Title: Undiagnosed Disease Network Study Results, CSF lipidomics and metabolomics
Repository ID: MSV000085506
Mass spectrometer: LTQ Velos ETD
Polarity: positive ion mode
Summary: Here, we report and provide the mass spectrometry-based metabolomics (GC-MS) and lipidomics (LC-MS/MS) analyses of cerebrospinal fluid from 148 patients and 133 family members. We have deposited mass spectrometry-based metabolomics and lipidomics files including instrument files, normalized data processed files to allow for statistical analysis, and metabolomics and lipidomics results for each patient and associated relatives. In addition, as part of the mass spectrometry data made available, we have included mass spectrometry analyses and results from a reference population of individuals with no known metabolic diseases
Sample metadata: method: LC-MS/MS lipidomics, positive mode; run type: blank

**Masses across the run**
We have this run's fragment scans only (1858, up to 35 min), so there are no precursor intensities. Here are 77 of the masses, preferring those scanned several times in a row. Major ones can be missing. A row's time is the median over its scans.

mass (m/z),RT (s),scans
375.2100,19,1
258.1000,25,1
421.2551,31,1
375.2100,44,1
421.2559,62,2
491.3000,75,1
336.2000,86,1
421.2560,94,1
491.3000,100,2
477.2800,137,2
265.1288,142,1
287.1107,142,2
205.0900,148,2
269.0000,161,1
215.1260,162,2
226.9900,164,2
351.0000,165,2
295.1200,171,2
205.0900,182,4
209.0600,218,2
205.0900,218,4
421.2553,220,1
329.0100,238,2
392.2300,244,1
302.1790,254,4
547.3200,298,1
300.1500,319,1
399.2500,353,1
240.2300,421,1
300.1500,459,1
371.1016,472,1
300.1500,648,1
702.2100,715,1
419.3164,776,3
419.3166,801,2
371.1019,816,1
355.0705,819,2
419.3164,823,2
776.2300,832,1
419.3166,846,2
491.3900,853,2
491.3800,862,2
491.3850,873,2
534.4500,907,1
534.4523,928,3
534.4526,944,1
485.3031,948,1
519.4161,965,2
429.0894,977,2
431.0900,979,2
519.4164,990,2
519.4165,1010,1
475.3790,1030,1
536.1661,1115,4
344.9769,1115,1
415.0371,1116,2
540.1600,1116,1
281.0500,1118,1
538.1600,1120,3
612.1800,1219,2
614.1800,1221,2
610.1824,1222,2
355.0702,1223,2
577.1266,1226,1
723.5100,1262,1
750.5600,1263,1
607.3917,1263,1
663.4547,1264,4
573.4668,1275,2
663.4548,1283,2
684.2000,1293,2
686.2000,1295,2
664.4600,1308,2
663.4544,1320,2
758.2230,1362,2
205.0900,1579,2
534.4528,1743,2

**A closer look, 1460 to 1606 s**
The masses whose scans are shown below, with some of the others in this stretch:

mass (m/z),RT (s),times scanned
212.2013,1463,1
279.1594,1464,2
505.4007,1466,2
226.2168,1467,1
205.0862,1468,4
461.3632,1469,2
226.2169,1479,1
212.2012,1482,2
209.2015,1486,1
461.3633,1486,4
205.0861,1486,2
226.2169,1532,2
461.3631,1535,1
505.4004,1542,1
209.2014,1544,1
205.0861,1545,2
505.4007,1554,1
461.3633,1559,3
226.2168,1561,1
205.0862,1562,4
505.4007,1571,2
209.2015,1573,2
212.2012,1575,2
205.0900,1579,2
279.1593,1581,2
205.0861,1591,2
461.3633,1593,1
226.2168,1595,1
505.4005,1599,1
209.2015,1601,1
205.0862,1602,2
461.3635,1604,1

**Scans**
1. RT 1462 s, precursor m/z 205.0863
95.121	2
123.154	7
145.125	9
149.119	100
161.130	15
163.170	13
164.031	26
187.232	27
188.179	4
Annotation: Best ion formula, uncertain: C12H13O3+. A better scan would help confirm this. Much of the strong signal is not assigned to this ion.

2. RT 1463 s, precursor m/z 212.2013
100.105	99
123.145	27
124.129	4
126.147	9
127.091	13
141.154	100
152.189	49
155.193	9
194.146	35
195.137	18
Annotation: Best ion formula, uncertain: C13H26NO+. A better scan would help confirm this.

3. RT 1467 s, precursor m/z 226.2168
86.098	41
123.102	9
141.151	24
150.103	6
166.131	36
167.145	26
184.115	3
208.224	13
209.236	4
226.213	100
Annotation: Mass differences fit C3H9N to 167.145. Small ions: 167.145 C11H19O+.

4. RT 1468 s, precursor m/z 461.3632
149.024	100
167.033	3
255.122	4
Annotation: Ion C29H49O4+, likely [M+H]+ of C29H48O4; structure open.
Ranked candidates for C29H48O4 [M+H]+:
  1-O-decyl 2-O-undecyl benzene-1,2-dicarboxylate, CCCCCCCCCCCOC(=O)c1ccccc1C(=O)OCCCCCCCCCC (0.16)
  2-henicosoxycarbonylbenzoic acid, CCCCCCCCCCCCCCCCCCCCCOC(=O)c1ccccc1C(=O)O (0.10)
  2-O-heptan-2-yl 1-O-tetradecyl benzene-1,2-dicarboxylate, CCCCCCCCCCCCCCOC(=O)c1ccccc1C(=O)OC(C)CCCCC (0.03)
  none of these (0.71)
Peak formulas, by exact mass:
  149.024: C8H5O3+

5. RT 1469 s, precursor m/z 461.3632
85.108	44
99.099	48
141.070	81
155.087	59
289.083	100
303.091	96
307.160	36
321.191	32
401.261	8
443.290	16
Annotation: Ion formula C29H49O4+; adduct and structure open. A better scan would help confirm this. Much of the strong signal is not assigned to this ion.

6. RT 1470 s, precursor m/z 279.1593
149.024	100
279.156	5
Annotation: Ion C16H23O4+, likely [M+H]+ of C16H22O4; structure open.
Ranked candidates for C16H22O4 [M+H]+:
  Octyl hydrogen phthalate, CCCCCCCCOC(=O)c1ccccc1C(=O)O (0.25)
  Diisobutyl phthalate, CC(C)COC(=O)c1ccccc1C(=O)OCC(C)C (0.06)
  Dibutyl phthalate, CCCCOC(=O)c1ccccc1C(=O)OCCCC (0.05)
  none of these (0.64)
Peak formulas, by exact mass:
  149.024: C8H5O3+ (C8H18O lost)

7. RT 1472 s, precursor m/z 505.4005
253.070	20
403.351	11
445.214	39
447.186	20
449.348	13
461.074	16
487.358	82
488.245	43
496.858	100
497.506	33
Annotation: Best ion formula, uncertain: C30H53N2O4+. A better scan would help confirm this.

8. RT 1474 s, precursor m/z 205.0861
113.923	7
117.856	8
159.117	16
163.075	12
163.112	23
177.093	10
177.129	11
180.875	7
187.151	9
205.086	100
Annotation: Best ion formula, uncertain: C12H13O3+. A better scan would help confirm this.

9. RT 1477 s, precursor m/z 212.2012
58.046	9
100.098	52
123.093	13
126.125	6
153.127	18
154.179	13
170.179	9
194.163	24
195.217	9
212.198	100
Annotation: Mass differences fit C3H9N to 153.127.

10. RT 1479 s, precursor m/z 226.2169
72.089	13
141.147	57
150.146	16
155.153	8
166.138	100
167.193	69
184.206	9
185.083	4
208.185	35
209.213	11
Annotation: Best ion formula, uncertain: C14H28NO+. A better scan would help confirm this.

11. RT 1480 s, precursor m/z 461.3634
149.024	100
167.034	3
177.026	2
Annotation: Ion C29H49O4+, likely [M+H]+ of C29H48O4; structure open.
Ranked candidates for C29H48O4 [M+H]+:
  1-O-decyl 2-O-undecyl benzene-1,2-dicarboxylate, CCCCCCCCCCCOC(=O)c1ccccc1C(=O)OCCCCCCCCCC (0.23)
  2-henicosoxycarbonylbenzoic acid, CCCCCCCCCCCCCCCCCCCCCOC(=O)c1ccccc1C(=O)O (0.11)
  none of these (0.66)
Peak formulas, by exact mass:
  149.024: C8H5O3+

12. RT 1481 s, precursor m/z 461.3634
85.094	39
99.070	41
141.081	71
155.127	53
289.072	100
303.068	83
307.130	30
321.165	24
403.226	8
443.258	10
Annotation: Ion formula C29H49O4+; adduct and structure open. A better scan would help confirm this. Much of the strong signal is not assigned to this ion.

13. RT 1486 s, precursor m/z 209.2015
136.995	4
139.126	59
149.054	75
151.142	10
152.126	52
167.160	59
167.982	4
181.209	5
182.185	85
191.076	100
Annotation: Ion formula C13H25N2+; adduct and structure open. A better scan would help confirm this.

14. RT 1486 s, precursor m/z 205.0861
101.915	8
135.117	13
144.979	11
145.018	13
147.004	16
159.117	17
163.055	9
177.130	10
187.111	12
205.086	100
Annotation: Best ion formula, uncertain: C12H13O3+. A better scan would help confirm this.

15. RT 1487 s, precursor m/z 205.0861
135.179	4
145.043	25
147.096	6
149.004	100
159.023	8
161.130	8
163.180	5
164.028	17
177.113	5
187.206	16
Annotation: Best ion formula, uncertain: C12H13O3+. A better scan would help confirm this. Much of the strong signal is not assigned to this ion.

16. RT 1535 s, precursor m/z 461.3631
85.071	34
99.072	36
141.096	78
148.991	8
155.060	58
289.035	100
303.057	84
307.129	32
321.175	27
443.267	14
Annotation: Ion formula C29H49O4+; adduct and structure open. A better scan would help confirm this. Much of the strong signal is not assigned to this ion.

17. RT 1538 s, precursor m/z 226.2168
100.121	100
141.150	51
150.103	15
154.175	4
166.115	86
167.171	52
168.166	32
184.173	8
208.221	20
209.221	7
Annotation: Best ion formula, uncertain: C14H28NO+. A better scan would help confirm this. Much of the strong signal is not assigned to this ion.

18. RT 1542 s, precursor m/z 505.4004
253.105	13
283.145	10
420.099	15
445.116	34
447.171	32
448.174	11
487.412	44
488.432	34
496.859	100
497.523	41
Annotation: Best ion formula, uncertain: C30H53N2O4+. A better scan would help confirm this. Much of the strong signal is not assigned to this ion.

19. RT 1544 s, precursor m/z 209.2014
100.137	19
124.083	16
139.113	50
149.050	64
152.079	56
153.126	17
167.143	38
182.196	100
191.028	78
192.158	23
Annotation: Ion formula C13H25N2+; adduct and structure open. A better scan would help confirm this.

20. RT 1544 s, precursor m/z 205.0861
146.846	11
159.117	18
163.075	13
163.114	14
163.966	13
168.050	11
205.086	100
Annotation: Best ion formula, uncertain: C12H13O3+. A better scan would help confirm this.

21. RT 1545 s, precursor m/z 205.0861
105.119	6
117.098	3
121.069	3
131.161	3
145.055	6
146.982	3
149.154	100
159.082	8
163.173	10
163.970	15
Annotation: Best ion formula, uncertain: C12H13O3+. A better scan would help confirm this. Much of the strong signal is not assigned to this ion.

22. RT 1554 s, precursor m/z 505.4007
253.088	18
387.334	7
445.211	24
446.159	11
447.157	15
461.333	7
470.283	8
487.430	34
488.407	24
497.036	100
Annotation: Best ion formula, uncertain: C30H53N2O4+. A better scan would help confirm this. Much of the strong signal is not assigned to this ion.

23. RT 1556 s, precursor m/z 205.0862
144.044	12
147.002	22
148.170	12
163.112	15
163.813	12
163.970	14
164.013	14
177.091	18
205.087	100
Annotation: Best ion formula, uncertain: C12H13O3+. A better scan would help confirm this.

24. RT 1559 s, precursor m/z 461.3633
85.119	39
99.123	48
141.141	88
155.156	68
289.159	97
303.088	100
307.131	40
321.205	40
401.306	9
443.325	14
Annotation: Best ion formula, uncertain: C29H49O4+. A better scan would help confirm this. Much of the strong signal is not assigned to this ion.

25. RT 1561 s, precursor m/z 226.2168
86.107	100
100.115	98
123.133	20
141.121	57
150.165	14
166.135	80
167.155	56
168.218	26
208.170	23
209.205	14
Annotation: Best ion formula, uncertain: C14H28NO+. A better scan would help confirm this. Much of the strong signal is not assigned to this ion.

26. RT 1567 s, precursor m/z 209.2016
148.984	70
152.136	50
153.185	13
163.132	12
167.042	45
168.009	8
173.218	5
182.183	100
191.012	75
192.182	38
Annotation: Ion formula C13H25N2+; adduct and structure open. A better scan would help confirm this.

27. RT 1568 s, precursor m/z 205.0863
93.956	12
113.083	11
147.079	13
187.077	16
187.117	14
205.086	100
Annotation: Ion formula C12H13O3+; adduct and structure open. A better scan would help confirm this.

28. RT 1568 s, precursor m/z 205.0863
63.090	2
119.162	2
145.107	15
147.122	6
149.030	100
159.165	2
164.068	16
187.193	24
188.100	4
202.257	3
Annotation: Best ion formula, uncertain: C12H13O3+. A better scan would help confirm this. Much of the strong signal is not assigned to this ion.

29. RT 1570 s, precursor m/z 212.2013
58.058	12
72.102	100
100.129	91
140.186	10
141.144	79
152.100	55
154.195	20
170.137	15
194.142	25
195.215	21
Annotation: Best ion formula, uncertain: C13H26NO+. Much of the strong signal is not assigned to this ion.

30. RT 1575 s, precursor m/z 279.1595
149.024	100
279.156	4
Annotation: Ion C16H23O4+, likely [M+H]+ of C16H22O4; structure open.
Ranked candidates for C16H22O4 [M+H]+:
  Diisobutyl phthalate, CC(C)COC(=O)c1ccccc1C(=O)OCC(C)C (0.26)
  Octyl hydrogen phthalate, CCCCCCCCOC(=O)c1ccccc1C(=O)O (0.06)
  Dibutyl phthalate, CCCCOC(=O)c1ccccc1C(=O)OCCCC (0.06)
  none of these (0.62)
Peak formulas, by exact mass:
  279.156: C16H23O4+ precursor
  149.024: C8H5O3+ (C8H18O lost)

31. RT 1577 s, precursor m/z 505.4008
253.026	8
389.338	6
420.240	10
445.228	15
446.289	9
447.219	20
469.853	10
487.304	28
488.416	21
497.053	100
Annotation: Best ion formula, uncertain: C30H53N2O4+. A better scan would help confirm this. Much of the strong signal is not assigned to this ion.

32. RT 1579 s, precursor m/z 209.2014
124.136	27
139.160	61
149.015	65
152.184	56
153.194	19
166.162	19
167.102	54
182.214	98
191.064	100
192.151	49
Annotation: Ion formula C13H25N2+; adduct and structure open. A better scan would help confirm this.

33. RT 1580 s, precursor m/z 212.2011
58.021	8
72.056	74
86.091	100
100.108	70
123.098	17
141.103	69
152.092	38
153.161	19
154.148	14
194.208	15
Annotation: Best ion formula, uncertain: C13H26NO+. A better scan would help confirm this. Much of the strong signal is not assigned to this ion.

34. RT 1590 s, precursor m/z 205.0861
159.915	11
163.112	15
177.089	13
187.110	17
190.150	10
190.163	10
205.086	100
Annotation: Best ion formula, uncertain: C12H13O3+. A better scan would help confirm this.

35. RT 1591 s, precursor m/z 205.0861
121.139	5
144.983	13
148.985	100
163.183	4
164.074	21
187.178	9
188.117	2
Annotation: Best ion formula, uncertain: C12H13O3+. A better scan would help confirm this. Much of the strong signal is not assigned to this ion.

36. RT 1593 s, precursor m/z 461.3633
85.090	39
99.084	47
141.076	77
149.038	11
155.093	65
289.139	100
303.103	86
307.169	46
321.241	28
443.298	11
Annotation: Best ion formula, uncertain: C29H49O4+. A better scan would help confirm this. Much of the strong signal is not assigned to this ion.

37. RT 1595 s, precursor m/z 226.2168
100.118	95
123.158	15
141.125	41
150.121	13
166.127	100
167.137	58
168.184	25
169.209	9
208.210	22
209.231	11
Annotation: Best ion formula, uncertain: C14H28NO+. A better scan would help confirm this. Much of the strong signal is not assigned to this ion.

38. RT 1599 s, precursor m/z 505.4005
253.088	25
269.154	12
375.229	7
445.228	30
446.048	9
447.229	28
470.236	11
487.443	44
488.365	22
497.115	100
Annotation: Best ion formula, uncertain: C30H53N2O4+. A better scan would help confirm this.

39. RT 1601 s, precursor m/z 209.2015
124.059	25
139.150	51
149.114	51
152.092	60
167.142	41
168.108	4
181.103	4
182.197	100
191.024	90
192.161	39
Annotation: Best ion formula, uncertain: C13H25N2+. A better scan would help confirm this.

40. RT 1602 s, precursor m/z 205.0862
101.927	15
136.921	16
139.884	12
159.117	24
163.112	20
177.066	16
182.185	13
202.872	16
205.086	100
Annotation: Ion formula C12H13O3+; adduct and structure open. A better scan would help confirm this.

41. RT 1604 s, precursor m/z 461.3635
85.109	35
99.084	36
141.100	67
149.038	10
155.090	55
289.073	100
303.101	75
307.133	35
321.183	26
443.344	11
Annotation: Best ion formula, uncertain: C29H49O4+. A better scan would help confirm this. Much of the strong signal is not assigned to this ion.

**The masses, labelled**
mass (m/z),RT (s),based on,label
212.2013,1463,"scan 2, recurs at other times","tentatively C13H26NO+ (perhaps background, or a peak's tail)"
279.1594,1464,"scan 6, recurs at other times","probably C16H22O4 [M+H]+ (perhaps background, or a peak's tail)"
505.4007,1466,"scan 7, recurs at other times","tentatively C30H53N2O4+ (perhaps background, or a peak's tail)"
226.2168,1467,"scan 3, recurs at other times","unknown (perhaps background, or a peak's tail)"
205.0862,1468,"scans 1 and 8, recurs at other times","tentatively C12H13O3+ (the spectrum may be mixed) (perhaps background, or a peak's tail)"
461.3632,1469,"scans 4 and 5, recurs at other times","probably C29H48O4 [M+H]+ (perhaps background, or a peak's tail)"
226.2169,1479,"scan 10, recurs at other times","tentatively C14H28NO+ (perhaps background, or a peak's tail)"
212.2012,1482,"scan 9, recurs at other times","unknown (perhaps background, or a peak's tail)"
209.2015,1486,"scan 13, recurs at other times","probably C13H25N2+ (perhaps background, or a peak's tail)"
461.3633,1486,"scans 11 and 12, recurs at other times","probably C29H48O4 [M+H]+ (perhaps background, or a peak's tail)"
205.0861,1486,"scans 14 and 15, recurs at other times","tentatively C12H13O3+ (perhaps background, or a peak's tail)"
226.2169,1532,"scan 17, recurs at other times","tentatively C14H28NO+ (the spectrum may be mixed) (perhaps background, or a peak's tail)"
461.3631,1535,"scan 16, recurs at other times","probably C29H49O4+ (the spectrum may be mixed) (perhaps background, or a peak's tail)"
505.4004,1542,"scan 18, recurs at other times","tentatively C30H53N2O4+ (the spectrum may be mixed) (perhaps background, or a peak's tail)"
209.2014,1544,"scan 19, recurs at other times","probably C13H25N2+ (perhaps background, or a peak's tail)"
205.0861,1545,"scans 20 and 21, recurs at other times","tentatively C12H13O3+ (perhaps background, or a peak's tail)"
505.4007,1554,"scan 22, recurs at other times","tentatively C30H53N2O4+ (the spectrum may be mixed) (perhaps background, or a peak's tail)"
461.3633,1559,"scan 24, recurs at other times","tentatively C29H49O4+ (the spectrum may be mixed) (perhaps background, or a peak's tail)"
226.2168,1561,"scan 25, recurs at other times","tentatively C14H28NO+ (the spectrum may be mixed) (perhaps background, or a peak's tail)"
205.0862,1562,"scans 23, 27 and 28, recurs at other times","tentatively C12H13O3+ (perhaps background, or a peak's tail)"
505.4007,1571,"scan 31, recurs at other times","tentatively C30H53N2O4+ (the spectrum may be mixed) (perhaps background, or a peak's tail)"
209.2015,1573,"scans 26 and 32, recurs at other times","probably C13H25N2+ (perhaps background, or a peak's tail)"
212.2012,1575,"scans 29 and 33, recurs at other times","tentatively C13H26NO+ (the spectrum may be mixed) (perhaps background, or a peak's tail)"
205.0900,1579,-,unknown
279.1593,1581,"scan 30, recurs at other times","probably C16H22O4 [M+H]+ (perhaps background, or a peak's tail)"
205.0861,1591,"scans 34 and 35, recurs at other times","tentatively C12H13O3+ (perhaps background, or a peak's tail)"
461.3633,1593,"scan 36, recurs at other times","tentatively C29H49O4+ (the spectrum may be mixed) (perhaps background, or a peak's tail)"
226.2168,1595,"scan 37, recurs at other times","tentatively C14H28NO+ (the spectrum may be mixed) (perhaps background, or a peak's tail)"
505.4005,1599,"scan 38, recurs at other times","tentatively C30H53N2O4+ (perhaps background, or a peak's tail)"
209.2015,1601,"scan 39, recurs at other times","tentatively C13H25N2+ (perhaps background, or a peak's tail)"
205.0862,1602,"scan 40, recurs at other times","probably C12H13O3+ (perhaps background, or a peak's tail)"
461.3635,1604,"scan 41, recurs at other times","tentatively C29H49O4+ (the spectrum may be mixed) (perhaps background, or a peak's tail)"